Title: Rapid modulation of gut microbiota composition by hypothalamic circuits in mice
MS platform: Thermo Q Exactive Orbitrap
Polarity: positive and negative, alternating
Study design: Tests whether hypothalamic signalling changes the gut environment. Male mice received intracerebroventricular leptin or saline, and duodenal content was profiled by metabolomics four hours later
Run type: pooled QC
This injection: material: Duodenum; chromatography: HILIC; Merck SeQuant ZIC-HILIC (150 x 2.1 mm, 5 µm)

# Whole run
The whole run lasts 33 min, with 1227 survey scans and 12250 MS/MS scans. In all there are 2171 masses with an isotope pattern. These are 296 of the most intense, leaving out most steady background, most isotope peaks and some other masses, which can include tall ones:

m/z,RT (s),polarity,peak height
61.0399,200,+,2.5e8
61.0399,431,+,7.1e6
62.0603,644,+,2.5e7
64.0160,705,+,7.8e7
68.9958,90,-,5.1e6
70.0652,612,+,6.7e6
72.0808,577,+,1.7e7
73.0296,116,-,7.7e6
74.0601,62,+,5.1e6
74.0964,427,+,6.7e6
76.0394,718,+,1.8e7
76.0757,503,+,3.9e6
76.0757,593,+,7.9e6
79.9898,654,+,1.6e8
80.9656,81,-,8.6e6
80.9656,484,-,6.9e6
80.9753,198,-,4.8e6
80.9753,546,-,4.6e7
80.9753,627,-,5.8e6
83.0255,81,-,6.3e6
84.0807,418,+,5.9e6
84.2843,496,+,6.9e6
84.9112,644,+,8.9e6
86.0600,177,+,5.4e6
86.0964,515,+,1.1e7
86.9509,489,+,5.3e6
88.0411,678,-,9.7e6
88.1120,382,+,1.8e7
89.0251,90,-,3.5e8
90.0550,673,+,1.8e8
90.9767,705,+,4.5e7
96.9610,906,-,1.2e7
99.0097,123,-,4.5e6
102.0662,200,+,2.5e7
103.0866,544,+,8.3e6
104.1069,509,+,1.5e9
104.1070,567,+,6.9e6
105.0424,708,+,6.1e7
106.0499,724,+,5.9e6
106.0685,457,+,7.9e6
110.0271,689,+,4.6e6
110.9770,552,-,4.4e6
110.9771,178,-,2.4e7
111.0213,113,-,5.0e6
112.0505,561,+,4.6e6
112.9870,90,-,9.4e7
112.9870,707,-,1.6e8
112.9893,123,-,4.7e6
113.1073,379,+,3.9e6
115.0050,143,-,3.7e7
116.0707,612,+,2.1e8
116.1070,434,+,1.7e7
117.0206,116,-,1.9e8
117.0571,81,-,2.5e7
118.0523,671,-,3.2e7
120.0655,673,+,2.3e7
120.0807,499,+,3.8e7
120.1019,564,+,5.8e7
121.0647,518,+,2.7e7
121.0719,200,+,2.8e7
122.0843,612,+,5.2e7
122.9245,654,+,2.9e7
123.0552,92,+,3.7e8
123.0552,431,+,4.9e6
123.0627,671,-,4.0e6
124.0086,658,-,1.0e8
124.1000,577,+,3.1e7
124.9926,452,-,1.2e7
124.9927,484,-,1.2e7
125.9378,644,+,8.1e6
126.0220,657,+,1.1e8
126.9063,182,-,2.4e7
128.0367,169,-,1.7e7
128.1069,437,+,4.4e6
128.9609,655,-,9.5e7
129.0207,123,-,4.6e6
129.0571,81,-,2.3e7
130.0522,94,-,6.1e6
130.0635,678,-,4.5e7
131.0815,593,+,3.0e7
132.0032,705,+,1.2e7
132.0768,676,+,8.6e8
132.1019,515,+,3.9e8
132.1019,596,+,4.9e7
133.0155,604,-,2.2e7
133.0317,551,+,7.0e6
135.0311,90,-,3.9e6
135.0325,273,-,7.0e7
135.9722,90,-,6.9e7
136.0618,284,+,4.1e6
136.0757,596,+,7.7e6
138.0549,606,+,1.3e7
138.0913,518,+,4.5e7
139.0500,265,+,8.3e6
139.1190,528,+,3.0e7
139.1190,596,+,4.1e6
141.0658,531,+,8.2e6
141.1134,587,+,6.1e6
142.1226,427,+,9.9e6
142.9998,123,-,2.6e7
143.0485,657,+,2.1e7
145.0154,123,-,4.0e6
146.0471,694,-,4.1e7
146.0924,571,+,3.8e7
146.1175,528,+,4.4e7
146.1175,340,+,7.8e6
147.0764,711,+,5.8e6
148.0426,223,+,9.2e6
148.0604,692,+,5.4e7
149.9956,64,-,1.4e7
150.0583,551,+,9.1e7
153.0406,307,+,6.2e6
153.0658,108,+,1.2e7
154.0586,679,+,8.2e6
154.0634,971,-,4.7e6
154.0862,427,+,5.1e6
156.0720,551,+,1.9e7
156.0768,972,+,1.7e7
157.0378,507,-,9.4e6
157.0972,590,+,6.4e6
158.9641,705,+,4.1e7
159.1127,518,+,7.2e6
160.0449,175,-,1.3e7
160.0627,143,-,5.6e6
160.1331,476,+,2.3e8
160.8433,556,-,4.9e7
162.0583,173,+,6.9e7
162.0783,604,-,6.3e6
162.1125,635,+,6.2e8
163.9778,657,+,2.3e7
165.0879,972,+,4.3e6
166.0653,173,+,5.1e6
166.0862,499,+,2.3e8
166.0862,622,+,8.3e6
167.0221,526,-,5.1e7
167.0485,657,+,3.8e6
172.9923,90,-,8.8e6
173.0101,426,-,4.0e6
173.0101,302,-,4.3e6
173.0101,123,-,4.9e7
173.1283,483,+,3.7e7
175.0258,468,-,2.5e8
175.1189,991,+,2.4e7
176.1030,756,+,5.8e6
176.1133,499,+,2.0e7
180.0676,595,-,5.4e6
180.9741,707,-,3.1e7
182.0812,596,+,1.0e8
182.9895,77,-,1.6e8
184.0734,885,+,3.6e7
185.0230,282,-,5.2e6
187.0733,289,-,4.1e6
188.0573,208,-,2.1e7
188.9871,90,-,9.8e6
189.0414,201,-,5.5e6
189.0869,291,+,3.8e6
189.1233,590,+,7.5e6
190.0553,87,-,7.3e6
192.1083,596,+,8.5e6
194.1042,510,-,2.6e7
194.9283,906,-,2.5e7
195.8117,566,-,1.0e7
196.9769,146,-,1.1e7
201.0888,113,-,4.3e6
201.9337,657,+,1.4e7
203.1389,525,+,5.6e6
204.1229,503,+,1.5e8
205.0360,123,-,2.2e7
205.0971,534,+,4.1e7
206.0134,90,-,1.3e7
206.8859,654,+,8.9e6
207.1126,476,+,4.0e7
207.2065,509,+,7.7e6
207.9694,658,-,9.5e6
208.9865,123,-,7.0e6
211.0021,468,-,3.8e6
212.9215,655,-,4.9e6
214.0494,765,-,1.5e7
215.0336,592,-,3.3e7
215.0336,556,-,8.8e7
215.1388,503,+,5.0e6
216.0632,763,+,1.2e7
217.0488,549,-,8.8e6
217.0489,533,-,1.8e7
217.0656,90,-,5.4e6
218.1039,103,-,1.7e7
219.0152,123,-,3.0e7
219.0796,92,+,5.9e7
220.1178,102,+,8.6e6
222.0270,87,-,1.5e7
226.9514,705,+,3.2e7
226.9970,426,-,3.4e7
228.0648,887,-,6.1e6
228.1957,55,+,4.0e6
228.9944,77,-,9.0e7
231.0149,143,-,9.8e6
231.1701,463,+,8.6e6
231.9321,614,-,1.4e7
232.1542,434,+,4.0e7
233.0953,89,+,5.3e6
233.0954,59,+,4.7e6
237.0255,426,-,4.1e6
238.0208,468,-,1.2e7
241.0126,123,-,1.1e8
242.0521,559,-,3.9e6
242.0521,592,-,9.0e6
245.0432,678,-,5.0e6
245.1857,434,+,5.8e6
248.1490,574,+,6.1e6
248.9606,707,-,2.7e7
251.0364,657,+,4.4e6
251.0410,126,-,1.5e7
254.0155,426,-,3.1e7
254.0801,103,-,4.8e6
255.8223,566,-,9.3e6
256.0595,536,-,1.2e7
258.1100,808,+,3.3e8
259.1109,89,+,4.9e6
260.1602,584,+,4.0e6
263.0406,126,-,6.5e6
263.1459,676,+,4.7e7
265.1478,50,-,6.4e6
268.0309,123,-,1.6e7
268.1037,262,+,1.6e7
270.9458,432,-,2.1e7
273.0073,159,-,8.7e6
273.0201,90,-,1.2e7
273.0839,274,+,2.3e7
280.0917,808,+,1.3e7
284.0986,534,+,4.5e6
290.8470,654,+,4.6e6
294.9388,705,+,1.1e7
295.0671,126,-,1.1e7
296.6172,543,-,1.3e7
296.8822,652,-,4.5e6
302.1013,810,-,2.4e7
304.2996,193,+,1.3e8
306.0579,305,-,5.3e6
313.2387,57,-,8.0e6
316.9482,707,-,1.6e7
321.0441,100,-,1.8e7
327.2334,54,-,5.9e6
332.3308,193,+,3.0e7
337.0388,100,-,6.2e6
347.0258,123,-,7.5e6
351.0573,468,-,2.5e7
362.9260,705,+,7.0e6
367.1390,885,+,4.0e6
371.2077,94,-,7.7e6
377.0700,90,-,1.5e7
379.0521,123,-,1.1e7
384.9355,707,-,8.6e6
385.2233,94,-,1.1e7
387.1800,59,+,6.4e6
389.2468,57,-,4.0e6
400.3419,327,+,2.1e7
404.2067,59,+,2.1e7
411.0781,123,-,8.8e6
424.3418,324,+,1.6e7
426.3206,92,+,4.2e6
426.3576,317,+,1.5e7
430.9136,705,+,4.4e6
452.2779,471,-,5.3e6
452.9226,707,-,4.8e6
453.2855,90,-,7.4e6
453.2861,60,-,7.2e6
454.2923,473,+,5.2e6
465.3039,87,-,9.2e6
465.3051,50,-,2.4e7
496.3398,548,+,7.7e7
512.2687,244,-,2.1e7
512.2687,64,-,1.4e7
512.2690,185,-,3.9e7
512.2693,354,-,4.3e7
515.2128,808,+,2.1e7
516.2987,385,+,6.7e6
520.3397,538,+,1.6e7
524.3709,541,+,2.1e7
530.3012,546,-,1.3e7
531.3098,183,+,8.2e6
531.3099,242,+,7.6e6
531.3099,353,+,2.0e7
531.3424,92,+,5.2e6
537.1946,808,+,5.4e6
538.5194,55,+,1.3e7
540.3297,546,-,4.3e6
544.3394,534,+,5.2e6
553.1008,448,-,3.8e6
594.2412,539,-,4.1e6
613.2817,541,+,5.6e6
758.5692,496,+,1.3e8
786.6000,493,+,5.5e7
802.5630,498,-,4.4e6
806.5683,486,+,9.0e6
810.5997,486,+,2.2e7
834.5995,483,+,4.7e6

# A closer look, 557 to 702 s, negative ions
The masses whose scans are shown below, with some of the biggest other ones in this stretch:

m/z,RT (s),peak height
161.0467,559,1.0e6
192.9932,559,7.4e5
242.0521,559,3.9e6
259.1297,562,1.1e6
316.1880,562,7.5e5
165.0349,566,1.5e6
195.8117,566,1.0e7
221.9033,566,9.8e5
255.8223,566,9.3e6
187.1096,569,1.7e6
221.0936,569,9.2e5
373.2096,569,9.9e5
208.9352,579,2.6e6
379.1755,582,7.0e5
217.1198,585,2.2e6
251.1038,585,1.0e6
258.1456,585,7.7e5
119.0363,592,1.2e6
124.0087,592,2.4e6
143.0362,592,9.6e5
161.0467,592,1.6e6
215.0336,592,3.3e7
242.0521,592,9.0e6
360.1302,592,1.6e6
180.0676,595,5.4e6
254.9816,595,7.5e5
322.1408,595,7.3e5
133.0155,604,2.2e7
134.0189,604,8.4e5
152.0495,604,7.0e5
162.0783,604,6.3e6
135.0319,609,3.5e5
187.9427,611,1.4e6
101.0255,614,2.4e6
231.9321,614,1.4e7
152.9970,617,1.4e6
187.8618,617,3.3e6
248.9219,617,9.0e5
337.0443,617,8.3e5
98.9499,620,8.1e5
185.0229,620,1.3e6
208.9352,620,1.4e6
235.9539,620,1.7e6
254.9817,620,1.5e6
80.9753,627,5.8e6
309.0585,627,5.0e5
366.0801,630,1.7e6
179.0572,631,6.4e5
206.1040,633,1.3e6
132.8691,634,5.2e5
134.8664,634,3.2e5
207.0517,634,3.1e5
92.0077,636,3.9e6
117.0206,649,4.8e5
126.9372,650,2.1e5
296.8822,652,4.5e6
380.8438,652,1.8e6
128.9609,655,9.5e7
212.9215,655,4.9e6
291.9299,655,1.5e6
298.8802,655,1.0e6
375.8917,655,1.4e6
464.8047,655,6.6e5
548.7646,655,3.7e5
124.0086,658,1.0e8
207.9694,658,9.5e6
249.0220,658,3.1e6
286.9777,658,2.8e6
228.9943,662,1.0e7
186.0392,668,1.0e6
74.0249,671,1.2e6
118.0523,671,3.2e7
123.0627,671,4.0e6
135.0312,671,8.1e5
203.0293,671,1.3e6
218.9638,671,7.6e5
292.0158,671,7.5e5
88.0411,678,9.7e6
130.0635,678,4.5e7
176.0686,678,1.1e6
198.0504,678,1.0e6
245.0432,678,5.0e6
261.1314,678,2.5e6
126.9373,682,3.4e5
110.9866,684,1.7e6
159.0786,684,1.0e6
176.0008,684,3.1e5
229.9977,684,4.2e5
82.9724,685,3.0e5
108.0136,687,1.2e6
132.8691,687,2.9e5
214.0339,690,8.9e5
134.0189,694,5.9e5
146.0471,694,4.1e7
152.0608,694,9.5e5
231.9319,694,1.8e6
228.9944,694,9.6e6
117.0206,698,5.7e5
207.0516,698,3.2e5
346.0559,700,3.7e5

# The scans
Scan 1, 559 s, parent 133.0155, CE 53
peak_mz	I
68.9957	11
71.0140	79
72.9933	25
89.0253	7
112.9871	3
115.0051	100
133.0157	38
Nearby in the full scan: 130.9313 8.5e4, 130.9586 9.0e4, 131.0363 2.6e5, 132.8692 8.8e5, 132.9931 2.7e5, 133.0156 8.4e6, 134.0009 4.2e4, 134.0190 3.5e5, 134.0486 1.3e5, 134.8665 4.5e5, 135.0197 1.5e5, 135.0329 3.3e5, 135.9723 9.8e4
Mass differences fit H2O to 115.0051, C2H4O2 to 72.9933.

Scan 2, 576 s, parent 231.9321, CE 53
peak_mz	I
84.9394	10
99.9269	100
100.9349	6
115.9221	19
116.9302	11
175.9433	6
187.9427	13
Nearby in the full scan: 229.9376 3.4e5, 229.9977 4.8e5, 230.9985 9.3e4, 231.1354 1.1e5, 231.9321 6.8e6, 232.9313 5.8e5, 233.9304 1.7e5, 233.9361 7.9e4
Reads as inorganic or metal-containing ion. (p = 0.80)

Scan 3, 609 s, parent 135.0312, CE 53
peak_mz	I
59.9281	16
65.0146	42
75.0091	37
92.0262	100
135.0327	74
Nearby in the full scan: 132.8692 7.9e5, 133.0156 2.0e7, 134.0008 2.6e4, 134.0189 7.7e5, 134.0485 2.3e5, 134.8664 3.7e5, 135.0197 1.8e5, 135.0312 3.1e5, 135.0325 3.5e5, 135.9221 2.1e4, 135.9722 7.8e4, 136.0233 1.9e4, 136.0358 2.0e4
Composition C5H3N4O-; not identified further. (p = 1.00).
Annotated peaks:
  135.0327 precursor
  92.0262 C4H2N3- loss of HNCO
  65.0146 C3HN2- loss of C2H2N2O

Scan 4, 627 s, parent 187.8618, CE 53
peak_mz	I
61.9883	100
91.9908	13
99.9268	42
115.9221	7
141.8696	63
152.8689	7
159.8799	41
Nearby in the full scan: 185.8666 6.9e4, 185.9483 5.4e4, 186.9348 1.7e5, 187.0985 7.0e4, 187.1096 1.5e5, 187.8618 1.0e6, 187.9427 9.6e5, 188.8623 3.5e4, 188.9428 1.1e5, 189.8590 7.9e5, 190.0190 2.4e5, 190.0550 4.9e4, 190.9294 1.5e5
Reads as inorganic or metal-containing ion. (p = 0.80)

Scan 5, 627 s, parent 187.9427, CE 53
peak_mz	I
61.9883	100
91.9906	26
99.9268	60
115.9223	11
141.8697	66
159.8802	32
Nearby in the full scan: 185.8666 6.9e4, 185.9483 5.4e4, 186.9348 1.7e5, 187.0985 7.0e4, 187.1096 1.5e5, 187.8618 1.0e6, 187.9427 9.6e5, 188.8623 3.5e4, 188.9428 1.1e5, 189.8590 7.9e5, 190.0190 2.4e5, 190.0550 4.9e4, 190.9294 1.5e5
Reads as inorganic or metal-containing ion. (p = 0.80) The spectrum may be mixed.

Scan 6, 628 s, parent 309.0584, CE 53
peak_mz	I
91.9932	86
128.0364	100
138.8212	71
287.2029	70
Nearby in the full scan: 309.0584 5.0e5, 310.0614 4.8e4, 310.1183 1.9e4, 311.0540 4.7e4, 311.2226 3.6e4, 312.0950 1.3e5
Likely formula C10H18N2O5S2 ([M-H]-, ion C10H17N2O5S2-). This scan alone may not settle the call. (p = 0.90).
Ranked candidates for C10H18N2O5S2 [M-H]-:
  CSCSCC(NC(=O)CCC(N)C(=O)O)C(=O)O (in silico), p=0.14
  CCSSCC(NC(=O)CCC(N)C(=O)O)C(=O)O (in silico), p=0.04
  none of these, p=0.82
Annotated peaks:
  128.0364 C5H6NO3-

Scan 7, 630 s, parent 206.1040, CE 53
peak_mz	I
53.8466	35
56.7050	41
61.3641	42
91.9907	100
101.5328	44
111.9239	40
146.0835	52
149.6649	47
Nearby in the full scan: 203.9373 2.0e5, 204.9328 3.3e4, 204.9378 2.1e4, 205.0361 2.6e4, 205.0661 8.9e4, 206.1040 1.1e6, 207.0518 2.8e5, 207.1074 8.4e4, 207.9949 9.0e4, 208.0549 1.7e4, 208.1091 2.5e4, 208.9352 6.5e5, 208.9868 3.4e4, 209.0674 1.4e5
Tentative composition C8H16NO5-. This scan alone may not settle the call. Much of the strong signal is not assigned to this ion.

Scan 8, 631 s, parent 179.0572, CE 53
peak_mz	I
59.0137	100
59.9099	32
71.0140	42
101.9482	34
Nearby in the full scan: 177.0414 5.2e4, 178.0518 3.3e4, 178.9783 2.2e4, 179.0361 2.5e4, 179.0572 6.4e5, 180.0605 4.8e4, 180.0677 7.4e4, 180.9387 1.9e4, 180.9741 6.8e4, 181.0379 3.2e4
Tentative composition C7H7N4O2-. This scan alone may not settle the call. (p = 0.80).
Annotated peaks:
  71.0140 C3H3O2-
  59.0137 C2H3O2-

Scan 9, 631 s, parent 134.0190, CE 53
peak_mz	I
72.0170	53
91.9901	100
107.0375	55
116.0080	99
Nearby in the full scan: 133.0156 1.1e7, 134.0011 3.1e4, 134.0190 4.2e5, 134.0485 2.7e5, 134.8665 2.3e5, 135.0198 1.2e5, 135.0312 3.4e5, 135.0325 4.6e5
Tentative composition C5HN4O-. What was isolated is the M+1 isotope of that ion.

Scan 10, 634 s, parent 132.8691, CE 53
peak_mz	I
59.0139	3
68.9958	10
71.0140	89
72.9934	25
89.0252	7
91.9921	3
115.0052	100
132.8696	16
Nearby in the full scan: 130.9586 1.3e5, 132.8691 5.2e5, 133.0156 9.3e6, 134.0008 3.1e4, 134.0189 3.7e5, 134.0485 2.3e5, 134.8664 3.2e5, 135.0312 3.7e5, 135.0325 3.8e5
Unknown. The spectrum may be mixed.

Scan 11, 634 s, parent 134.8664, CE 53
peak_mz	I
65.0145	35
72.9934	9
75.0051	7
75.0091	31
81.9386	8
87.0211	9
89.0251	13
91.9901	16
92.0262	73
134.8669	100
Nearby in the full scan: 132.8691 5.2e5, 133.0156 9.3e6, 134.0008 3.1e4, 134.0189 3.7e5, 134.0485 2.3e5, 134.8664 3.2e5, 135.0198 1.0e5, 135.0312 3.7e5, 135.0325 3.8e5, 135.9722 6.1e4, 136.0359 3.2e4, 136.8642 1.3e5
Unknown. The spectrum may be mixed.

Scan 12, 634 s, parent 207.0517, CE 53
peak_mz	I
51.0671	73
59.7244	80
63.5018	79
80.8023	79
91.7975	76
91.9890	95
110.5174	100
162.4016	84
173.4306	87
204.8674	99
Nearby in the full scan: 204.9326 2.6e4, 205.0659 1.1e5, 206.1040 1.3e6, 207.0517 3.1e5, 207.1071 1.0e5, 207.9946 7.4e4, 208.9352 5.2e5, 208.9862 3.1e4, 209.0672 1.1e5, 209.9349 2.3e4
Tentative composition C7H11O7-. This scan alone may not settle the call. Much of the strong signal is not assigned to this ion.

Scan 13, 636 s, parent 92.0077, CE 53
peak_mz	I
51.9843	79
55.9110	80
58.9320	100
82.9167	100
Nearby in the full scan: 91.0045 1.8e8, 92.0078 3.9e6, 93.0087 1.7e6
Reads as inorganic or metal-containing ion. (p = 0.65)

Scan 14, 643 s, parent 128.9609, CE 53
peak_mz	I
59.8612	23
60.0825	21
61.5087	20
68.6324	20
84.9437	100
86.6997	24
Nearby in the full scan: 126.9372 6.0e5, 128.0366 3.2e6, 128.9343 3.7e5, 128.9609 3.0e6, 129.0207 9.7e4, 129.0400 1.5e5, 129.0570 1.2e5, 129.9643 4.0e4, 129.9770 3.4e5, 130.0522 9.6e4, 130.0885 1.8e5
Reads as inorganic or metal-containing ion. This scan alone may not settle the call. (p = 0.78)

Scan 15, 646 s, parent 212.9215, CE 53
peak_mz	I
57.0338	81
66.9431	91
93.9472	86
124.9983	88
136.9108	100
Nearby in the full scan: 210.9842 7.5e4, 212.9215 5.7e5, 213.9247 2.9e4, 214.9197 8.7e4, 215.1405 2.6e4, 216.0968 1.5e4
Reads as inorganic or metal-containing ion. (p = 0.65)

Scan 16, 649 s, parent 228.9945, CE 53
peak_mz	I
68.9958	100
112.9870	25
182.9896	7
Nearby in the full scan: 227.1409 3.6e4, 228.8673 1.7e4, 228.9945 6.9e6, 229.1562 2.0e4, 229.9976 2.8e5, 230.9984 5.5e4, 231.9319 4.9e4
Tentative composition C4H3F6O4-. (p = 0.84).
Annotated peaks:
  182.9896 C3HF6O2- loss of CH2O2
  68.9958 CF3-

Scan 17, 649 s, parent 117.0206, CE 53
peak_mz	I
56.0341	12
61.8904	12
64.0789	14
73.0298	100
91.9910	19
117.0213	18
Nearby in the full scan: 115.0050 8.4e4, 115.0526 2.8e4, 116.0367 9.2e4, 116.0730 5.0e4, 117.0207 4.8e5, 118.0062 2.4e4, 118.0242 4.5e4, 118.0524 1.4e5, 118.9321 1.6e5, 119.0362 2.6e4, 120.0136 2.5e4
Tentative composition C5HN4-. Another ion of the same compound would help confirm this.

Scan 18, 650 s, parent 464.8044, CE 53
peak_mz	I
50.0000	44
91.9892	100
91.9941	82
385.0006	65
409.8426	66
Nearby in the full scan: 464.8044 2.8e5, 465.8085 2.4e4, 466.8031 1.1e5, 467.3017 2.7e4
Reads as inorganic or metal-containing ion. This scan alone may not settle the call. (p = 0.78)

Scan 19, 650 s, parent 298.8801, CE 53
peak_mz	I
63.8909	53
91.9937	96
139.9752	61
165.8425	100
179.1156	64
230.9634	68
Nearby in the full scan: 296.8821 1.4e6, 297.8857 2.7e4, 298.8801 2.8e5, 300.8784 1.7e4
Reads as inorganic or metal-containing ion. (p = 0.65)

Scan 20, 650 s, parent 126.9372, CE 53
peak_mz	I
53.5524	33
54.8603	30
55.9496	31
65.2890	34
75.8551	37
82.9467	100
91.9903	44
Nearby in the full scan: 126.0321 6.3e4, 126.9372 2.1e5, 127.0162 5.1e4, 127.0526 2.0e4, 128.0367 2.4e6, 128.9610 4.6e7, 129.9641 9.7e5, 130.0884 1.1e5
Reads as inorganic or metal-containing ion. This scan alone may not settle the call. (p = 0.78)

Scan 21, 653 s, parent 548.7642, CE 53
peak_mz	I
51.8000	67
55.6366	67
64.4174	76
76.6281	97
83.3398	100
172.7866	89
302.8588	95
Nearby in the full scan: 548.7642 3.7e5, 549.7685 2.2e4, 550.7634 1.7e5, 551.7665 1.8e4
Reads as inorganic or metal-containing ion. This scan alone may not settle the call. (p = 0.78)

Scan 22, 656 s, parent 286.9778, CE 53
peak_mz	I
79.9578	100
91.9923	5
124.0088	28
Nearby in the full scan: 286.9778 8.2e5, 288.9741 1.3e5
Reads as inorganic or metal-containing ion. This scan alone may not settle the call. (p = 0.78)

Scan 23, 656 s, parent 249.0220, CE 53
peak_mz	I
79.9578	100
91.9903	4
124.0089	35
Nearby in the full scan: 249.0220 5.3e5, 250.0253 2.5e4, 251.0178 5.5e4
Likely calcium adduct ion: CaC12H7N3O-. This scan alone may not settle the call. (p = 0.69)

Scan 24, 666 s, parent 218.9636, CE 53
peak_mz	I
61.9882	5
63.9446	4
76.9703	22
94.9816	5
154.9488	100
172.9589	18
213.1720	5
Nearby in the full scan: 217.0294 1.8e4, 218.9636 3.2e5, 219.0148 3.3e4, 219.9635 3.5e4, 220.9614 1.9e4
Composition C3H7O7S2-; not identified further. Another ion of the same compound would help confirm this. (p = 0.91).
Annotated peaks:
  172.9589 C2H5O5S2- loss of CH2O2
  154.9488 C2H3O4S2- loss of CH2O2 + H2O
  94.9816 CH3O3S-
  76.9703 CHO2S-

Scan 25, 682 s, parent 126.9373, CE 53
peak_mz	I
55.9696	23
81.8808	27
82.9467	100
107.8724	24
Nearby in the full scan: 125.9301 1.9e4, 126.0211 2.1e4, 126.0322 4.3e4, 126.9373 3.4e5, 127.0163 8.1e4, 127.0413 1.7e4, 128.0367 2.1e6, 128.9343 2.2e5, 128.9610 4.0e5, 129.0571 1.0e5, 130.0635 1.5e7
Reads as inorganic or metal-containing ion. (p = 0.65)

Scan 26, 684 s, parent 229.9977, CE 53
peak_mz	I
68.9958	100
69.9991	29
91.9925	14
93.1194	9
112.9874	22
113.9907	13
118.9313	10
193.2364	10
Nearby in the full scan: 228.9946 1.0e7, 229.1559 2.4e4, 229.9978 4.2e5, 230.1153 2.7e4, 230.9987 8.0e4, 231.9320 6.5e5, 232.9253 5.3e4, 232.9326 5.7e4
Tentative composition C4H3F6O4-. What was isolated is the M+1 isotope of that ion. (p = 0.68)

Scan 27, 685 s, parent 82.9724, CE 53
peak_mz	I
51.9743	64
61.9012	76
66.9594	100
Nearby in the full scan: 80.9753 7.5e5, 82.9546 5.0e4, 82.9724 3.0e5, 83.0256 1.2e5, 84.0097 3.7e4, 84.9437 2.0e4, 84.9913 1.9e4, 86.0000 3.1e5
Reads as inorganic or metal-containing ion. This scan alone may not settle the call. (p = 0.78)

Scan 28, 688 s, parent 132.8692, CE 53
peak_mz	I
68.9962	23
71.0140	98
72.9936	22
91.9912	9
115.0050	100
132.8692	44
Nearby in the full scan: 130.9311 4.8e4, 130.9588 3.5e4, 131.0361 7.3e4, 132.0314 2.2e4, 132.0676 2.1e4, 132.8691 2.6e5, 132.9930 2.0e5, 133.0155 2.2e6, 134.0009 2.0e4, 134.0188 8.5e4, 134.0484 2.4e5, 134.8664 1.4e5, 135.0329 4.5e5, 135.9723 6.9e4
No annotation. The spectrum may be mixed.

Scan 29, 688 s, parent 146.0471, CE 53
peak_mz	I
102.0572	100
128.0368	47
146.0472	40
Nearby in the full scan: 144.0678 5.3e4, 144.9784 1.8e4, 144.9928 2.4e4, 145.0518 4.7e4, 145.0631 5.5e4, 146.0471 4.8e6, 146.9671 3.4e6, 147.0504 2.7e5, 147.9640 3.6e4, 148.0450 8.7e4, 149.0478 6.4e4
Mass differences fit H2O to 128.0368, CO2 to 102.0572.

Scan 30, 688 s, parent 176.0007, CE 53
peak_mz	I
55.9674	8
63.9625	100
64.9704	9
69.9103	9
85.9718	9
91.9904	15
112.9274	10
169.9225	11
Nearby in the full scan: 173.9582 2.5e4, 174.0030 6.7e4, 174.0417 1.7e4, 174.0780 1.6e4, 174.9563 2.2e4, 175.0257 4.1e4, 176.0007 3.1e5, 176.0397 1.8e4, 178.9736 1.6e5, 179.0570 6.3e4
Reads as inorganic or metal-containing ion. (p = 0.80)

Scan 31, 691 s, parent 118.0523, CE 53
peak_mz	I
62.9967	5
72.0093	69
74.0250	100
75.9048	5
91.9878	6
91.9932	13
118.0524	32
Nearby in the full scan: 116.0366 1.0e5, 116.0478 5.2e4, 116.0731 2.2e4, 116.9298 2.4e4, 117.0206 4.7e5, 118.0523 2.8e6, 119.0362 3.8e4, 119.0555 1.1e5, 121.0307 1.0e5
No confident match or formula.

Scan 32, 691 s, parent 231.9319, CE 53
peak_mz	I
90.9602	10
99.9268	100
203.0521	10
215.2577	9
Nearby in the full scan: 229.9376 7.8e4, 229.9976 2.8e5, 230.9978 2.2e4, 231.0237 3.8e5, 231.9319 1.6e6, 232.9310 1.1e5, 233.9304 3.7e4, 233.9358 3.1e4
Reads as inorganic or metal-containing ion. (p = 0.65)

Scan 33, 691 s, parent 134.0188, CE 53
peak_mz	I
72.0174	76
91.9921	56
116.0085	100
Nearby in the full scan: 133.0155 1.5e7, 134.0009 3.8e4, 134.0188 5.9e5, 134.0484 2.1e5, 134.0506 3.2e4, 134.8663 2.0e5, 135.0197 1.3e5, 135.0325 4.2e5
Tentative composition C5HN4O-. What was isolated is the M+1 isotope of that ion.

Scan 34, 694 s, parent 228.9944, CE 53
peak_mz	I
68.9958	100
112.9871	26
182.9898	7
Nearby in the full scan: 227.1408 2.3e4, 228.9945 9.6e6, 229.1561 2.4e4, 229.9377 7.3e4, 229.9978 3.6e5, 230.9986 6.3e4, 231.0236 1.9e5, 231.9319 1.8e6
Tentative composition C4H3F6O4-. (p = 0.84).
Annotated peaks:
  182.9898 C3HF6O2- loss of CH2O2
  68.9958 CF3-

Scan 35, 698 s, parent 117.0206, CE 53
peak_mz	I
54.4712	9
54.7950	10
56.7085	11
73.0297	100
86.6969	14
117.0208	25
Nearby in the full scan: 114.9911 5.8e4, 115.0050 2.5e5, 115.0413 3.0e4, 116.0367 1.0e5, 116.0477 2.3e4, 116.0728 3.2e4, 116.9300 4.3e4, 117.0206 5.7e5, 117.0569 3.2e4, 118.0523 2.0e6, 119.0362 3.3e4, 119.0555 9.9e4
Tentative composition C5HN4-. Another ion of the same compound would help confirm this.

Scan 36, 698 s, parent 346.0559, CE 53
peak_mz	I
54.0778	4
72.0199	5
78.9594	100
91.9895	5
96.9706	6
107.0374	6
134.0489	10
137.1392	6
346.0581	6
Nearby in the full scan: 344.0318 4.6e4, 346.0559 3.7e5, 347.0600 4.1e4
Likely adenosine 5'-monophosphate, Nc1ncnc2c1ncn2C1OC(COP(=O)(O)O)C(O)C1O (C10H14N5O7P, [M-H]-). (p = 0.83).
Ranked candidates for C10H14N5O7P [M-H]-:
  adenosine 5'-monophosphate, Nc1ncnc2c1ncn2C1OC(COP(=O)(O)O)C(O)C1O, p=0.83
  none of these, p=0.17
Annotated peaks:
  346.0581 precursor
  96.9706 H2O4P- dihydrogen phosphate
  78.9594 O3P- metaphosphate

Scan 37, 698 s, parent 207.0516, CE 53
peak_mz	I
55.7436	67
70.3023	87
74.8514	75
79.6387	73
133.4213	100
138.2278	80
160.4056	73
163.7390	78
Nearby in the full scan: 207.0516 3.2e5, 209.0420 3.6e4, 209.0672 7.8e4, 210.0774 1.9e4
Tentative composition C7H11O7-. This scan alone may not settle the call. Much of the strong signal is not assigned to this ion.

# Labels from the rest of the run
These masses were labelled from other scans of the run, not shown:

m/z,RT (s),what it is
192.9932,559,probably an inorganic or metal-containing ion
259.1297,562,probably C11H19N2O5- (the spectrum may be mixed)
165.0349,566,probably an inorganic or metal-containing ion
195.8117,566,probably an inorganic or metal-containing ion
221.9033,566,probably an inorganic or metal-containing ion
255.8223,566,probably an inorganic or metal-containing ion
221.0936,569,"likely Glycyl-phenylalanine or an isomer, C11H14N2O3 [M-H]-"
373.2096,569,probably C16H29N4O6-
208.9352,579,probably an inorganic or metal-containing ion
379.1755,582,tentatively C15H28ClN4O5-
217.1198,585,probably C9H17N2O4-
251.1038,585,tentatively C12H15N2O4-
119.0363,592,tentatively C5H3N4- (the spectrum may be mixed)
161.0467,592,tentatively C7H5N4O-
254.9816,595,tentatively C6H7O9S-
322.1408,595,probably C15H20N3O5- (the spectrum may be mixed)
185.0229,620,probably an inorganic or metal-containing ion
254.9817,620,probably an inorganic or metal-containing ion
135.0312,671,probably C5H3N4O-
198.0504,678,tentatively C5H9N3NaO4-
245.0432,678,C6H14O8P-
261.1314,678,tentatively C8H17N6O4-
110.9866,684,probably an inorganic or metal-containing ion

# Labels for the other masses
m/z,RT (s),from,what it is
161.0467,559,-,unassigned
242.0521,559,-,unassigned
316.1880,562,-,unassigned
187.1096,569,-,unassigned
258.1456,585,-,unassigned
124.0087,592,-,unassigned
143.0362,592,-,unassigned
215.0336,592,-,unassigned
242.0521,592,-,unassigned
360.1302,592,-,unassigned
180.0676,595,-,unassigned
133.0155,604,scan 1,unassigned
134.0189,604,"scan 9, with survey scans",probably an isotope peak of 133.0155
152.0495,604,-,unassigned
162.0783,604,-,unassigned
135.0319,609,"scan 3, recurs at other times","C5H3N4O- (perhaps background, or a peak's tail)"
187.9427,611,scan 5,probably an inorganic or metal-containing ion
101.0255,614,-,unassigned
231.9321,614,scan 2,probably an inorganic or metal-containing ion
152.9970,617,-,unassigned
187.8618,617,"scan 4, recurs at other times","probably an inorganic or metal-containing ion (perhaps background, or a peak's tail)"
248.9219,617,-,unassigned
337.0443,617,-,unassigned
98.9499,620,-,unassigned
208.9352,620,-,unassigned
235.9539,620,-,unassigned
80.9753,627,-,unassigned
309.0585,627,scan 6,probably C10H18N2O5S2 [M-H]-
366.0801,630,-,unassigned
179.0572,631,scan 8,tentatively C7H7N4O2-
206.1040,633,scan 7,tentatively C8H16NO5- (the spectrum may be mixed)
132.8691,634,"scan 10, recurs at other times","unassigned (perhaps background, or a peak's tail)"
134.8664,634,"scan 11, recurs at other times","unassigned (perhaps background, or a peak's tail)"
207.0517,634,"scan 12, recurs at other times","tentatively C7H11O7- (the spectrum may be mixed) (perhaps background, or a peak's tail)"
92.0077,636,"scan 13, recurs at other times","probably an inorganic or metal-containing ion (perhaps background, or a peak's tail)"
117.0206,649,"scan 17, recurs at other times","tentatively C5HN4- (perhaps background, or a peak's tail)"
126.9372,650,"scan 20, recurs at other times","probably an inorganic or metal-containing ion (perhaps background, or a peak's tail)"
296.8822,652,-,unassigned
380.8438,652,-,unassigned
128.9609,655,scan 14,probably an inorganic or metal-containing ion
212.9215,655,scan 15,probably an inorganic or metal-containing ion
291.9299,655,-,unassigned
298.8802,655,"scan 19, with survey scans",probably an isotope peak of 296.8822
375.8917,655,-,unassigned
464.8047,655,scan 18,probably an inorganic or metal-containing ion
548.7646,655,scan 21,probably an inorganic or metal-containing ion
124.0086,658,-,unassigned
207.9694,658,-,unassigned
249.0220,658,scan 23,probably a calcium adduct ion
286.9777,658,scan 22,probably an inorganic or metal-containing ion
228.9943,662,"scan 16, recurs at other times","tentatively C4H3F6O4- (perhaps background, or a peak's tail)"
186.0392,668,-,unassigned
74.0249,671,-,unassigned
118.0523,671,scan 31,unassigned
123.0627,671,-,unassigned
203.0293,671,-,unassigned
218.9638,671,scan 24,probably C3H7O7S2-
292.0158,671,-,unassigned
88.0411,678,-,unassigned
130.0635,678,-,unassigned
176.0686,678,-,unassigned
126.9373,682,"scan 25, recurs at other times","probably an inorganic or metal-containing ion (perhaps background, or a peak's tail)"
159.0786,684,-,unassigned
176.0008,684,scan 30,probably an inorganic or metal-containing ion
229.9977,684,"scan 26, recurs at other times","perhaps an isotope peak of C4H3F6O4- (perhaps background, or a peak's tail)"
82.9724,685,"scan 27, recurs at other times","probably an inorganic or metal-containing ion (perhaps background, or a peak's tail)"
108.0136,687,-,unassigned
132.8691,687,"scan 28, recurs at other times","unassigned (perhaps background, or a peak's tail)"
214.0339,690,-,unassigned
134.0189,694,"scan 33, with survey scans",probably an isotope peak of 133.0155
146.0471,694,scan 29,unassigned
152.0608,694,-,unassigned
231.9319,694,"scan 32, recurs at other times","probably an inorganic or metal-containing ion (perhaps background, or a peak's tail)"
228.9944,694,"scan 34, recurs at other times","tentatively C4H3F6O4- (perhaps background, or a peak's tail)"
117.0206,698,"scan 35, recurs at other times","tentatively C5HN4- (perhaps background, or a peak's tail)"
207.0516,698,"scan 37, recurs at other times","tentatively C7H11O7- (the spectrum may be mixed) (perhaps background, or a peak's tail)"
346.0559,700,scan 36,"likely adenosine 5'-monophosphate, C10H14N5O7P [M-H]-"